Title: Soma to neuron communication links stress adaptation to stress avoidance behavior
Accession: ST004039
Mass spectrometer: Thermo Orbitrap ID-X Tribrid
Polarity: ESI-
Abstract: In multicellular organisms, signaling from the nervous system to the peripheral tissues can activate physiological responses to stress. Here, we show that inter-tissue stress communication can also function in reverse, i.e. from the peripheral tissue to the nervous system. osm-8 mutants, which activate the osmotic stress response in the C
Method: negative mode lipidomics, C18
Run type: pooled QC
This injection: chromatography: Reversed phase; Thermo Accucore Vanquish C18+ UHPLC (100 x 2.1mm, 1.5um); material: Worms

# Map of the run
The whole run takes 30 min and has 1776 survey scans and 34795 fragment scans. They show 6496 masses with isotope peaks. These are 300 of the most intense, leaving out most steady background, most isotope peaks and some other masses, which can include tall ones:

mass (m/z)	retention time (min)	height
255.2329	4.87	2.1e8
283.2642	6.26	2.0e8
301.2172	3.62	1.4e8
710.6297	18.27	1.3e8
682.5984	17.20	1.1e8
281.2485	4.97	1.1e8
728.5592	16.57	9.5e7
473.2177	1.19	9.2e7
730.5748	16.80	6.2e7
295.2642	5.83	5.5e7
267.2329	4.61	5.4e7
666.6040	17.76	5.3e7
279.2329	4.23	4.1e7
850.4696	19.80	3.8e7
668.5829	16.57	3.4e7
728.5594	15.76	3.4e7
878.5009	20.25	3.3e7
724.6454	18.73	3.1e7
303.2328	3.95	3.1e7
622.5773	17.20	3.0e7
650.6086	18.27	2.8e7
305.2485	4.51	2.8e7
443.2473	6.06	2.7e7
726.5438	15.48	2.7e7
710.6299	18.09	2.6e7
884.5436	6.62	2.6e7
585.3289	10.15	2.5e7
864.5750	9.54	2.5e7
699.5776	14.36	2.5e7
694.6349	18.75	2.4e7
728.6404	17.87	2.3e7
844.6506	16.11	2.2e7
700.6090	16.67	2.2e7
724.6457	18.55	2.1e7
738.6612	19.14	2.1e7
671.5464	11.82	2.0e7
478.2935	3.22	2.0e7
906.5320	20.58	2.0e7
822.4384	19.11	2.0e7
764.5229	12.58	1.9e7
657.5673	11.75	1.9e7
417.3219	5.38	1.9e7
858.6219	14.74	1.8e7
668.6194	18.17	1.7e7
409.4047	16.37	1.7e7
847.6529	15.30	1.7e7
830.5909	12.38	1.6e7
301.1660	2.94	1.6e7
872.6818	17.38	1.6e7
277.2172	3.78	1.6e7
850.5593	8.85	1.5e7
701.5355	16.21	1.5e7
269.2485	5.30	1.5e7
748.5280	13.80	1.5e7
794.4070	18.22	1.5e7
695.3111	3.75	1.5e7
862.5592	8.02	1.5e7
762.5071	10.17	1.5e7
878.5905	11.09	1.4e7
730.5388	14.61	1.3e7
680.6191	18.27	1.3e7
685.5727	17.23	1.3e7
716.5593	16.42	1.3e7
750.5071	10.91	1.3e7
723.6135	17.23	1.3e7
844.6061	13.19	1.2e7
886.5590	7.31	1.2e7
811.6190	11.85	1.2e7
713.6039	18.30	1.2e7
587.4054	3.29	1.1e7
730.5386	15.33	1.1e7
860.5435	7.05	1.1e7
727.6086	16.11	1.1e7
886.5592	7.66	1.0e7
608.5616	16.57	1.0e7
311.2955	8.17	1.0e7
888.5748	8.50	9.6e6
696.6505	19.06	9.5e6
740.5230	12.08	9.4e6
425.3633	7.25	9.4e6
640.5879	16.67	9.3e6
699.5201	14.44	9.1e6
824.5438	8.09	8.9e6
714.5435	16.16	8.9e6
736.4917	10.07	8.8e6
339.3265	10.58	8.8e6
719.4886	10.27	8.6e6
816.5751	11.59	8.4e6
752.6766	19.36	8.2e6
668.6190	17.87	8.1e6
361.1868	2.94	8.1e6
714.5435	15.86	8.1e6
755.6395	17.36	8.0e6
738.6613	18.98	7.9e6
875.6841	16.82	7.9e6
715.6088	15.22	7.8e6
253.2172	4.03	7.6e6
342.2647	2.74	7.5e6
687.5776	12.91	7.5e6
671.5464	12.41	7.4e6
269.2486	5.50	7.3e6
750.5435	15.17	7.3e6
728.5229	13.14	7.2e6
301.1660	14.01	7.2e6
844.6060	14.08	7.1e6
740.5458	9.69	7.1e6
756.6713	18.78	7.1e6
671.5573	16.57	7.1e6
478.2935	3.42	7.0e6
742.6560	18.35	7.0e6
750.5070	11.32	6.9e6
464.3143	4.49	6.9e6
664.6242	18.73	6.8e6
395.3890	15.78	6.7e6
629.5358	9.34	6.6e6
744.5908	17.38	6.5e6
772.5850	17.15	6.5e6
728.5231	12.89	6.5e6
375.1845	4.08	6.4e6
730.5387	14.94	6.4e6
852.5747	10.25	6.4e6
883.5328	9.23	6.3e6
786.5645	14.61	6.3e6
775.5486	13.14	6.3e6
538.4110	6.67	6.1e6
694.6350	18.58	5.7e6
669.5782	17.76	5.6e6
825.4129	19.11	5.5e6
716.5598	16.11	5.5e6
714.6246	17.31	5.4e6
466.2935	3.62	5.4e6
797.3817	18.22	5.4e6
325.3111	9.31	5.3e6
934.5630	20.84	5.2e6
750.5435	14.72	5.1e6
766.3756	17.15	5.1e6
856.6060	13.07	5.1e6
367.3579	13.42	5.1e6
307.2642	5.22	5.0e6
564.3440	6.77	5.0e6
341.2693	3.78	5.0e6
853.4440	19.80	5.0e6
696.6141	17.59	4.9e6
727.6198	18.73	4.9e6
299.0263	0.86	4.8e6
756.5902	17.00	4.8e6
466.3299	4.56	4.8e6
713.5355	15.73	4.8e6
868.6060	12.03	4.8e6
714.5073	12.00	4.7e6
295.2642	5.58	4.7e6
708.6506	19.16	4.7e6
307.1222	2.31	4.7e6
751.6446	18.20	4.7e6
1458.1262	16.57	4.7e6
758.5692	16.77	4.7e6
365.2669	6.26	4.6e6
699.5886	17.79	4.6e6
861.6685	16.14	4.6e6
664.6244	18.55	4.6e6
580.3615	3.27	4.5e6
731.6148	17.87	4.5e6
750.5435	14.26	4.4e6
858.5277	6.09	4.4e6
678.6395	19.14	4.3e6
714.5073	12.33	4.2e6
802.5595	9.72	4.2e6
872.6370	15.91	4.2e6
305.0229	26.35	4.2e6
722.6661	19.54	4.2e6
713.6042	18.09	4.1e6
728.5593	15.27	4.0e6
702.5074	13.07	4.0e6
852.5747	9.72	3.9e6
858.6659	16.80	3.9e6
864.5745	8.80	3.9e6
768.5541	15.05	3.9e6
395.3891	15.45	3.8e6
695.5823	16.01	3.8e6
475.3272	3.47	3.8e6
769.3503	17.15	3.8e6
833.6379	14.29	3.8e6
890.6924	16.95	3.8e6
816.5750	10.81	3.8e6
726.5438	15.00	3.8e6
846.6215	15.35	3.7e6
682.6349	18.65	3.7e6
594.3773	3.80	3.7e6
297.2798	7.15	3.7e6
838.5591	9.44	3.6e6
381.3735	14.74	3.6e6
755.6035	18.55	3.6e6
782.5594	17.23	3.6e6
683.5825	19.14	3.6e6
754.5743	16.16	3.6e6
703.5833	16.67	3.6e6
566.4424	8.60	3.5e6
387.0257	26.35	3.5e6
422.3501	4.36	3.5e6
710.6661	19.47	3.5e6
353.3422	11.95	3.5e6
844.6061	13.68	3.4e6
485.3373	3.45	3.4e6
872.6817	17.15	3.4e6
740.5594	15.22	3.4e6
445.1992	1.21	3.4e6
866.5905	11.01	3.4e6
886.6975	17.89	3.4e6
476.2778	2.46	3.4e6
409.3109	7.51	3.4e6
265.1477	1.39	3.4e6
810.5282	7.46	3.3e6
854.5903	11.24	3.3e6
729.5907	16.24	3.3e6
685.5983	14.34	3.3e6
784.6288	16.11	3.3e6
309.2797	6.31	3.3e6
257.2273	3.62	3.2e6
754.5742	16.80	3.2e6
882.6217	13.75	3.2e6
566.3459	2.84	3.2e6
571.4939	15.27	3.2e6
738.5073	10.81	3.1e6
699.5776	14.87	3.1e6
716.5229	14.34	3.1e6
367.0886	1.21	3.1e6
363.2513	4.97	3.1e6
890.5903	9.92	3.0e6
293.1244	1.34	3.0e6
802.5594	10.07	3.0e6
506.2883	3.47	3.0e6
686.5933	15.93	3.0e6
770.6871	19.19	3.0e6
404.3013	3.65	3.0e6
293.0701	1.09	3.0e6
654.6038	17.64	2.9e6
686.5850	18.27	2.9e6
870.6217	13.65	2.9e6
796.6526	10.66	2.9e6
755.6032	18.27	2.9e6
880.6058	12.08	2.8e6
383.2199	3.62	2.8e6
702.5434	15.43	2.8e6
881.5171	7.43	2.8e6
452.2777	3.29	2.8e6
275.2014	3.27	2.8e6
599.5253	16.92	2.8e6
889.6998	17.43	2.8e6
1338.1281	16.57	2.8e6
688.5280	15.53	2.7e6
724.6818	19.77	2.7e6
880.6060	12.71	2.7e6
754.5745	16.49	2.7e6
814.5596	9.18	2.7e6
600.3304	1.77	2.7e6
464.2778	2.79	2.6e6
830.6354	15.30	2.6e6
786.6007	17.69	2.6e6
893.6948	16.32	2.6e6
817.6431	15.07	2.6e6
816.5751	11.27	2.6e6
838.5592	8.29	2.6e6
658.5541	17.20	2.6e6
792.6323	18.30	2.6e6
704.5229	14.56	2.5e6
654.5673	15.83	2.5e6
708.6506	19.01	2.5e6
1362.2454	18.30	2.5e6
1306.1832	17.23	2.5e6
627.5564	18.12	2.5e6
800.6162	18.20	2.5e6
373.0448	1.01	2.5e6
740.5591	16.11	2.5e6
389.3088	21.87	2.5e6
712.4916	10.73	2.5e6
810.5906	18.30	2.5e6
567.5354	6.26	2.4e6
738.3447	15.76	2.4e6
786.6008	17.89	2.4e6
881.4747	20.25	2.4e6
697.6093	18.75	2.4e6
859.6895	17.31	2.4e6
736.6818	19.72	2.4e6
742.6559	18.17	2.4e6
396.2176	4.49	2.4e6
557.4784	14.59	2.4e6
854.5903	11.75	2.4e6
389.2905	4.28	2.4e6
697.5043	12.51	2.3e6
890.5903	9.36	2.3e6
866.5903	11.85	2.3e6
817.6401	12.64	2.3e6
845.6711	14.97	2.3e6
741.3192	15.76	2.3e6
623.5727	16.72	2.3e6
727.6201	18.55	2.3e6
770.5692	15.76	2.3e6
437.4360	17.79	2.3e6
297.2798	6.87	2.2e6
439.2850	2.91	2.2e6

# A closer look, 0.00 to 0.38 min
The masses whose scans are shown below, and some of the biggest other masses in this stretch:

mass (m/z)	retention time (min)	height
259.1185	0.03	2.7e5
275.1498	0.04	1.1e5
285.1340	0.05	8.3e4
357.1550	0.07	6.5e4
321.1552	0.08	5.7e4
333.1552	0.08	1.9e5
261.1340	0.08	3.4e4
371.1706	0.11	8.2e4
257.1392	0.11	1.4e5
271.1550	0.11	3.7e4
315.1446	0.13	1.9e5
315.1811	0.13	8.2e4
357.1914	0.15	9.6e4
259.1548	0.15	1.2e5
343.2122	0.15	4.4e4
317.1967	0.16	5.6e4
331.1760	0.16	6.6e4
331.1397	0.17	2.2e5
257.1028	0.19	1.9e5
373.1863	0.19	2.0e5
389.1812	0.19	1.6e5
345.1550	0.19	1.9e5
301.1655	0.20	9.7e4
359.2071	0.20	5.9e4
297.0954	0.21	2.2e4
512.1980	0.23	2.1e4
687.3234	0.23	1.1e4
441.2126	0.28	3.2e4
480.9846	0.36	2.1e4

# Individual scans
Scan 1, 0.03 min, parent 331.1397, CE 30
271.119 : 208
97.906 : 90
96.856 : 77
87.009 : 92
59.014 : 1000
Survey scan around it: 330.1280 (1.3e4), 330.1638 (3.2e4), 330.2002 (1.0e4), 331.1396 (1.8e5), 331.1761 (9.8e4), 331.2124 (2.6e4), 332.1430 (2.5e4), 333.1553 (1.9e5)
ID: Ion formula C15H23O8-; adduct and structure open. (p = 0.99).
Peak formulas, by exact mass: 59.014 C2H3O2-; 87.009 C3H3O3-; 271.119 C13H19O6- (loss of C2H4O2)

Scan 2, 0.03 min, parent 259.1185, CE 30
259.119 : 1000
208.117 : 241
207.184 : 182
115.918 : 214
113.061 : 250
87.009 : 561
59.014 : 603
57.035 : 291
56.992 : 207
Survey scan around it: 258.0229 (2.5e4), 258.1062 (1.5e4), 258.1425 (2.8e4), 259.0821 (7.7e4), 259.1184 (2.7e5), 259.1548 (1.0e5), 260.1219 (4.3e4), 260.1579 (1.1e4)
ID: Ion formula C12H19O6-; adduct and structure open. (p = 0.99).
Peak formulas, by exact mass: 57.035 C3H5O-; 59.014 C2H3O2-; 87.009 C3H3O3-; 113.061 C6H9O2-; 259.119 C12H19O6- (precursor)

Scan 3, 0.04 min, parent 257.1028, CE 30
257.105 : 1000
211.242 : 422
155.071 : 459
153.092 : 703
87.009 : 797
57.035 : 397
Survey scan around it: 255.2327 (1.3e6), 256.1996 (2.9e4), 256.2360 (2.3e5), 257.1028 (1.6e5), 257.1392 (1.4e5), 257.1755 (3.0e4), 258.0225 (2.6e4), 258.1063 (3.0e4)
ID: Ion formula C12H17O6-; adduct and structure open. (p = 0.98).
Peak formulas, by exact mass: 57.035 C3H5O-; 87.009 C3H3O3-; 153.092 C9H13O2-; 155.071 C8H11O3-; 257.105 C12H17O6- (precursor)

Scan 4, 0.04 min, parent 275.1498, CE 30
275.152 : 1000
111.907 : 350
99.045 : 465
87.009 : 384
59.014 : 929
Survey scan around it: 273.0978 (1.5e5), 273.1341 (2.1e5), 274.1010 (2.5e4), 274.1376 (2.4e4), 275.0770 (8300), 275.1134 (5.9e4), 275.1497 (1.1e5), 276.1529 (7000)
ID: Ion formula C13H23O6-; adduct and structure open. (p = 0.95).
Peak formulas, by exact mass: 59.014 C2H3O2-; 87.009 C3H3O3-; 99.045 C5H7O2-; 275.152 C13H23O6- (precursor)

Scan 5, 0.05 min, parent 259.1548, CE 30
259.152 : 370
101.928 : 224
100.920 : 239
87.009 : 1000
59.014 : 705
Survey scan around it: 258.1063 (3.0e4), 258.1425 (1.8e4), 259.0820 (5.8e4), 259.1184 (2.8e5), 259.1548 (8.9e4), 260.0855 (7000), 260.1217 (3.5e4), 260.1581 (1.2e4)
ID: Ion formula C13H23O5-; adduct and structure open. (p = 0.98).
Peak formulas, by exact mass: 59.014 C2H3O2-; 87.009 C3H3O3-; 259.152 C13H23O5- (precursor)

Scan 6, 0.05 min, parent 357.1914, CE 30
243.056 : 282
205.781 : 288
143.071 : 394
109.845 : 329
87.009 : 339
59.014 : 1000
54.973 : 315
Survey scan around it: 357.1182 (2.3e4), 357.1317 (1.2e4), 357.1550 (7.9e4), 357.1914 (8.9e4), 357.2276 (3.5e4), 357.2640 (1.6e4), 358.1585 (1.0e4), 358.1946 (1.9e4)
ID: Ion formula C18H29O7-; adduct and structure open. (p = 0.98).
Peak formulas, by exact mass: 59.014 C2H3O2-; 87.009 C3H3O3-; 143.071 C7H11O3-

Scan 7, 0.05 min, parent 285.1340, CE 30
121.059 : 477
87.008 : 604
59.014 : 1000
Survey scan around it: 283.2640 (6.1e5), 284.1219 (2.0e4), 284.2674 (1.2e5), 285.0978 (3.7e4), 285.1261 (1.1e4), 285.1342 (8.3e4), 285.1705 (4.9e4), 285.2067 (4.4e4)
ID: Ion formula C14H21O6-; adduct and structure open. (p = 0.98).
Peak formulas, by exact mass: 59.014 C2H3O2-; 87.008 C3H3O3-

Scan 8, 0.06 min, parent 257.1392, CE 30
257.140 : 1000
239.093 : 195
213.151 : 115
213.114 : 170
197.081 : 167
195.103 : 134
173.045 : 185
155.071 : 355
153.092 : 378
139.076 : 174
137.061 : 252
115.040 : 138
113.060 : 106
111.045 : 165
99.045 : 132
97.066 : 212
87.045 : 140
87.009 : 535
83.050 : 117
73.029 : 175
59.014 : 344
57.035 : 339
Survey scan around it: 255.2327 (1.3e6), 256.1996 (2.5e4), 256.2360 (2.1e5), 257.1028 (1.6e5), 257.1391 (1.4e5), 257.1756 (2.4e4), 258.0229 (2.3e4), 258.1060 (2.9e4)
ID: Ion formula C13H21O5-; adduct and structure open. (p = 0.91).
Peak formulas, by exact mass: 57.035 C3H5O-; 59.014 C2H3O2-; 73.029 C3H5O2-; 83.050 C5H7O-; 87.009 C3H3O3-; 87.045 C4H7O2-; 97.066 C6H9O-; 99.045 C5H7O2-; 111.045 C6H7O2-; 113.060 C6H9O2-; 115.040 C5H7O3-; 137.061 C8H9O2-; 139.076 C8H11O2-; 153.092 C9H13O2-; 155.071 C8H11O3-; 173.045 C7H9O5- (loss of C6H12); 195.103 C11H15O3- (loss of C2H6O2); 197.081 C10H13O4- (loss of C3H8O); 213.114 C11H17O4- (loss of C2H4O); 213.151 C12H21O3- (loss of CO2); 257.140 C13H21O5- (precursor)

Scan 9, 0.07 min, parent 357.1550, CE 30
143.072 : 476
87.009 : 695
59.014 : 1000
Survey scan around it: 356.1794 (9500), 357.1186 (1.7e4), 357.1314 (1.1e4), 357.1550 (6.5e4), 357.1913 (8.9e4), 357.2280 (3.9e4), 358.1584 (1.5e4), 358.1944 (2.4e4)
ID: Ion formula C17H25O8-; adduct and structure open. (p = 0.96).
Peak formulas, by exact mass: 59.014 C2H3O2-; 87.009 C3H3O3-; 143.072 C7H11O3-

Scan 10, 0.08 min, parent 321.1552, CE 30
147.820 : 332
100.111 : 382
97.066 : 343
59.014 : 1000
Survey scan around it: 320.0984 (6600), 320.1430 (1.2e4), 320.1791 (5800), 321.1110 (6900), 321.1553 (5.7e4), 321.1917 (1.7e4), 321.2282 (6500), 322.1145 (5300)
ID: Ion formula C14H25O8-; adduct and structure open. (p = 0.93).
Peak formulas, by exact mass: 59.014 C2H3O2-; 97.066 C6H9O-

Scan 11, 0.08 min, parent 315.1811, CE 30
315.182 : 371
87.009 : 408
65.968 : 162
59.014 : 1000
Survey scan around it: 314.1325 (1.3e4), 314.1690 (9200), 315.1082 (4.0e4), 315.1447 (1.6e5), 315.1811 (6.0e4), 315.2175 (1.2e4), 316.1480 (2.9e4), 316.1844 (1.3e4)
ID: Ion formula C16H27O6-; adduct and structure open. (p = 0.92).
Peak formulas, by exact mass: 59.014 C2H3O2-; 87.009 C3H3O3-; 315.182 C16H27O6- (precursor)

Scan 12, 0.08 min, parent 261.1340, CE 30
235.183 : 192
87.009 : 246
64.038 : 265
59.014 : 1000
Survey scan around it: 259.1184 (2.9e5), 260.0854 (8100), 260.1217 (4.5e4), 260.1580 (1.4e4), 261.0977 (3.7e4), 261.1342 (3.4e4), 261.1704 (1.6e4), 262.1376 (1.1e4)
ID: Likely formula C12H22O6 ([M-H]-, ion C12H21O6-). (p = 0.77) The spectrum may be mixed.
Peak formulas, by exact mass: 59.014 C2H3O2-; 87.009 C3H3O3-

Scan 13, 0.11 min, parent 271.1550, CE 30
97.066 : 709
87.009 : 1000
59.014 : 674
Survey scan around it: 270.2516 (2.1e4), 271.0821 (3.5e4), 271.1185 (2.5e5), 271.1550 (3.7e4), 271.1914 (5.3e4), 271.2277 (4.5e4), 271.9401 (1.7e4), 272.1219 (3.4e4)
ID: Ion formula C14H23O5-; adduct and structure open. (p = 0.90).
Peak formulas, by exact mass: 59.014 C2H3O2-; 87.009 C3H3O3-; 97.066 C6H9O-

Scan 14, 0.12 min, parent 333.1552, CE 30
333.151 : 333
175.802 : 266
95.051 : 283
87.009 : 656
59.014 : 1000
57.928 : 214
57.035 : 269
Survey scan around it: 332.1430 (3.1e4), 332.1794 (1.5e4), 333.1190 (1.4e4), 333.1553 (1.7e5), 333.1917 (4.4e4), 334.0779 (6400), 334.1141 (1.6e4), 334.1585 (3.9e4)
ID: Ion formula C15H25O8-; adduct and structure open. (p = 0.97).
Peak formulas, by exact mass: 57.035 C3H5O-; 59.014 C2H3O2-; 87.009 C3H3O3-; 95.051 C6H7O-

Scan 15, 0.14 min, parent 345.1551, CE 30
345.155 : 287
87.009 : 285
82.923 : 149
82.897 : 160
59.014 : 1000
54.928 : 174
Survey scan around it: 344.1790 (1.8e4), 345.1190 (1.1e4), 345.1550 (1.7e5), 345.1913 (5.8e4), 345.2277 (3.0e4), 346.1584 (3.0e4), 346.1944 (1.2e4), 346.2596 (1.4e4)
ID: Ion formula C16H25O8-; adduct and structure open. (p = 0.97).
Peak formulas, by exact mass: 59.014 C2H3O2-; 87.009 C3H3O3-; 345.155 C16H25O8- (precursor)

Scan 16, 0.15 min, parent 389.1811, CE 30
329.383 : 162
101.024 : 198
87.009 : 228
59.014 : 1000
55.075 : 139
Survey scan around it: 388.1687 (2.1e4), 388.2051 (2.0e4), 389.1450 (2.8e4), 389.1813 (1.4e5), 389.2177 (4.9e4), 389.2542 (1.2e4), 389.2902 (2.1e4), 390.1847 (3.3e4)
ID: Ion formula C18H29O9-; adduct and structure open. (p = 0.99).
Peak formulas, by exact mass: 59.014 C2H3O2-; 87.009 C3H3O3-; 101.024 C4H5O3-

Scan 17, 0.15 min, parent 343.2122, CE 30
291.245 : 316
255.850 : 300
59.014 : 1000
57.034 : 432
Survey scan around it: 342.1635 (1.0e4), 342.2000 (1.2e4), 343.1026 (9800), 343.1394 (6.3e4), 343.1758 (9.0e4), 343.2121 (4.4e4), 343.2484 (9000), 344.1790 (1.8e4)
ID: Ion formula C18H31O6-; adduct and structure open. (p = 0.98).
Peak formulas, by exact mass: 57.034 C3H5O-; 59.014 C2H3O2-

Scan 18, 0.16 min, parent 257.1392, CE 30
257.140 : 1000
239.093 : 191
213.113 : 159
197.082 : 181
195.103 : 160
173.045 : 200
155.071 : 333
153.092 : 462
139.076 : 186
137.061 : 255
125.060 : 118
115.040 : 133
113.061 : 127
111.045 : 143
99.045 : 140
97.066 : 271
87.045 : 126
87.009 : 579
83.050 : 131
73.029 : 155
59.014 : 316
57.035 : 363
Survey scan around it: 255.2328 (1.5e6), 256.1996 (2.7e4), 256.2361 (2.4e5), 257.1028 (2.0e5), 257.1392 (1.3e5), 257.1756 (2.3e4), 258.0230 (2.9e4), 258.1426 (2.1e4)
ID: Ion formula C13H21O5-; adduct and structure open. (p = 0.92).
Peak formulas, by exact mass: 57.035 C3H5O-; 59.014 C2H3O2-; 73.029 C3H5O2-; 83.050 C5H7O-; 87.009 C3H3O3-; 87.045 C4H7O2-; 97.066 C6H9O-; 99.045 C5H7O2-; 111.045 C6H7O2-; 113.061 C6H9O2-; 115.040 C5H7O3-; 125.060 C7H9O2-; 137.061 C8H9O2-; 139.076 C8H11O2-; 153.092 C9H13O2-; 155.071 C8H11O3-; 173.045 C7H9O5- (loss of C6H12); 195.103 C11H15O3- (loss of C2H6O2); 197.082 C10H13O4- (loss of C3H8O); 213.113 C11H17O4- (loss of C2H4O); 257.140 C13H21O5- (precursor)

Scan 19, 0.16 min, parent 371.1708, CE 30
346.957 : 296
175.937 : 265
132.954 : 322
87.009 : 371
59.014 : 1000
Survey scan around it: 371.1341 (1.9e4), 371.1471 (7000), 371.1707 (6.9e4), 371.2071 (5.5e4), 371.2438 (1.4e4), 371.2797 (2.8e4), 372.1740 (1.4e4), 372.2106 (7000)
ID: Ion formula C18H27O8-; adduct and structure open. (p = 0.90).
Peak formulas, by exact mass: 59.014 C2H3O2-; 87.009 C3H3O3-

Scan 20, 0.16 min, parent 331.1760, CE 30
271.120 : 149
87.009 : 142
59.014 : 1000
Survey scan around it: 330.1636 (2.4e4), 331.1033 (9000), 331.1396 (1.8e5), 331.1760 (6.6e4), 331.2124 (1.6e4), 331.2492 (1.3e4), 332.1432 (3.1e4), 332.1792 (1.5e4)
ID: Ion formula C16H27O7-; adduct and structure open. (p = 0.98).
Peak formulas, by exact mass: 59.014 C2H3O2-; 87.009 C3H3O3-

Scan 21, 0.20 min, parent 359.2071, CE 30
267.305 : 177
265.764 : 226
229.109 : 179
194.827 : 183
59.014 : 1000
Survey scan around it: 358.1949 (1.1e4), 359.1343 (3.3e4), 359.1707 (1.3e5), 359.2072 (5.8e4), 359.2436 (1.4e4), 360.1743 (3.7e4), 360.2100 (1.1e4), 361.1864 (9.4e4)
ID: Ion formula C18H31O7-; adduct and structure open. (p = 0.94).
Peak formulas, by exact mass: 59.014 C2H3O2-; 229.109 C11H17O5-

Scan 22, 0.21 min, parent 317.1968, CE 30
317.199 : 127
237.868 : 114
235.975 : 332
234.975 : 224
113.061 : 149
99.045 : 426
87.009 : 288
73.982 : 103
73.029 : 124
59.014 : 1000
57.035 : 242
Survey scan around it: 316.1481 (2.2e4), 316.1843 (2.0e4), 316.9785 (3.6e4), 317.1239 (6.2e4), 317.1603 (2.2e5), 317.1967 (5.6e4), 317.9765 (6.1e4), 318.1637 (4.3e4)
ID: Ion formula C16H29O6-; adduct and structure open. (p = 0.98).
Peak formulas, by exact mass: 57.035 C3H5O-; 59.014 C2H3O2-; 73.029 C3H5O2-; 87.009 C3H3O3-; 99.045 C5H7O2-; 113.061 C6H9O2-; 317.199 C16H29O6- (precursor)

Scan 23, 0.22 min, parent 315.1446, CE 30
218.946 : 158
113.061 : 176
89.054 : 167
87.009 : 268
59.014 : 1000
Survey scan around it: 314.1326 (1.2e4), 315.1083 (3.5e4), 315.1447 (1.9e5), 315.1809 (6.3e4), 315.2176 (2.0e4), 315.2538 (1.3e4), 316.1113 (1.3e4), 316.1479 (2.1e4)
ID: Ion formula probably C15H23O7-. (p = 0.72).
Peak formulas, by exact mass: 59.014 C2H3O2-; 87.009 C3H3O3-; 113.061 C6H9O2-

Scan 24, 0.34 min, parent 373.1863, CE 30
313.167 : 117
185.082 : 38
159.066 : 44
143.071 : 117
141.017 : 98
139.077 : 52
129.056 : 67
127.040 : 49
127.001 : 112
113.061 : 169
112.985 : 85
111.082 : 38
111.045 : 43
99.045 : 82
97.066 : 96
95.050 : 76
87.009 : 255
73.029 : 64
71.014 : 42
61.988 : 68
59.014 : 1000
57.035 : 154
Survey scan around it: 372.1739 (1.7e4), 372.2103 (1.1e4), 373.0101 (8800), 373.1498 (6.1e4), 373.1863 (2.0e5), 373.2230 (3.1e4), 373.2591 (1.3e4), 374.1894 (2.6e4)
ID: Ion formula C18H29O8-; adduct and structure open. (p = 1.00).
Peak formulas, by exact mass: 57.035 C3H5O-; 59.014 C2H3O2-; 71.014 C3H3O2-; 73.029 C3H5O2-; 87.009 C3H3O3-; 95.050 C6H7O-; 97.066 C6H9O-; 99.045 C5H7O2-; 111.045 C6H7O2-; 113.061 C6H9O2-; 127.040 C6H7O3-; 129.056 C6H9O3-; 139.077 C8H11O2-; 143.071 C7H11O3-; 159.066 C7H11O4-

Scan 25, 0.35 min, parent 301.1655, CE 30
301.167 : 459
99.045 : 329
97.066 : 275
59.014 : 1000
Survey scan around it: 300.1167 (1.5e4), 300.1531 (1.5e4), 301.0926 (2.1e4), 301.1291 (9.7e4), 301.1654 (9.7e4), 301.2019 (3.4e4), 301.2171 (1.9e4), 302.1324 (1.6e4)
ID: Ion formula C15H25O6-; adduct and structure open. (p = 0.99).
Peak formulas, by exact mass: 59.014 C2H3O2-; 97.066 C6H9O-; 99.045 C5H7O2-; 301.167 C15H25O6- (precursor)

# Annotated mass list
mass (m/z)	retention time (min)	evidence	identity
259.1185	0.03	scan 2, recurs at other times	C12H19O6- (perhaps background, or a peak's tail)
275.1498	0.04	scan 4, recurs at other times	C13H23O6- (perhaps background, or a peak's tail)
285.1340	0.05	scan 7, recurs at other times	C14H21O6- (perhaps background, or a peak's tail)
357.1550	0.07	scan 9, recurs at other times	C17H25O8- (perhaps background, or a peak's tail)
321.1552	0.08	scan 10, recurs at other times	C14H25O8- (perhaps background, or a peak's tail)
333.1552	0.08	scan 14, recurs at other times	C15H25O8- (perhaps background, or a peak's tail)
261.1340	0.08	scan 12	probably C12H22O6 [M-H]- (the spectrum may be mixed)
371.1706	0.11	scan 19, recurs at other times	C18H27O8- (perhaps background, or a peak's tail)
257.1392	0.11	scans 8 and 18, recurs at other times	C13H21O5- (perhaps background, or a peak's tail)
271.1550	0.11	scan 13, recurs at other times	C14H23O5- (perhaps background, or a peak's tail)
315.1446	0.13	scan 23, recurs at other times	tentatively C15H23O7- (perhaps background, or a peak's tail)
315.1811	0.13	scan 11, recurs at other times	C16H27O6- (perhaps background, or a peak's tail)
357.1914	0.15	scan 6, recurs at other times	C18H29O7- (perhaps background, or a peak's tail)
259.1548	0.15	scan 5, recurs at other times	C13H23O5- (perhaps background, or a peak's tail)
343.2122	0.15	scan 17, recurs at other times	C18H31O6- (perhaps background, or a peak's tail)
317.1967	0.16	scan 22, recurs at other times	C16H29O6- (perhaps background, or a peak's tail)
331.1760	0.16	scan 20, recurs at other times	C16H27O7- (perhaps background, or a peak's tail)
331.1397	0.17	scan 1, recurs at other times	C15H23O8- (perhaps background, or a peak's tail)
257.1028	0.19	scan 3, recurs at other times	C12H17O6- (perhaps background, or a peak's tail)
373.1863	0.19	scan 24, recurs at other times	C18H29O8- (perhaps background, or a peak's tail)
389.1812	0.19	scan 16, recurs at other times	C18H29O9- (perhaps background, or a peak's tail)
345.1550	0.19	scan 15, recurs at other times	C16H25O8- (perhaps background, or a peak's tail)
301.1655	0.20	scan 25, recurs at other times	C15H25O6- (perhaps background, or a peak's tail)
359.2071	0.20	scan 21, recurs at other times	C18H31O7- (perhaps background, or a peak's tail)
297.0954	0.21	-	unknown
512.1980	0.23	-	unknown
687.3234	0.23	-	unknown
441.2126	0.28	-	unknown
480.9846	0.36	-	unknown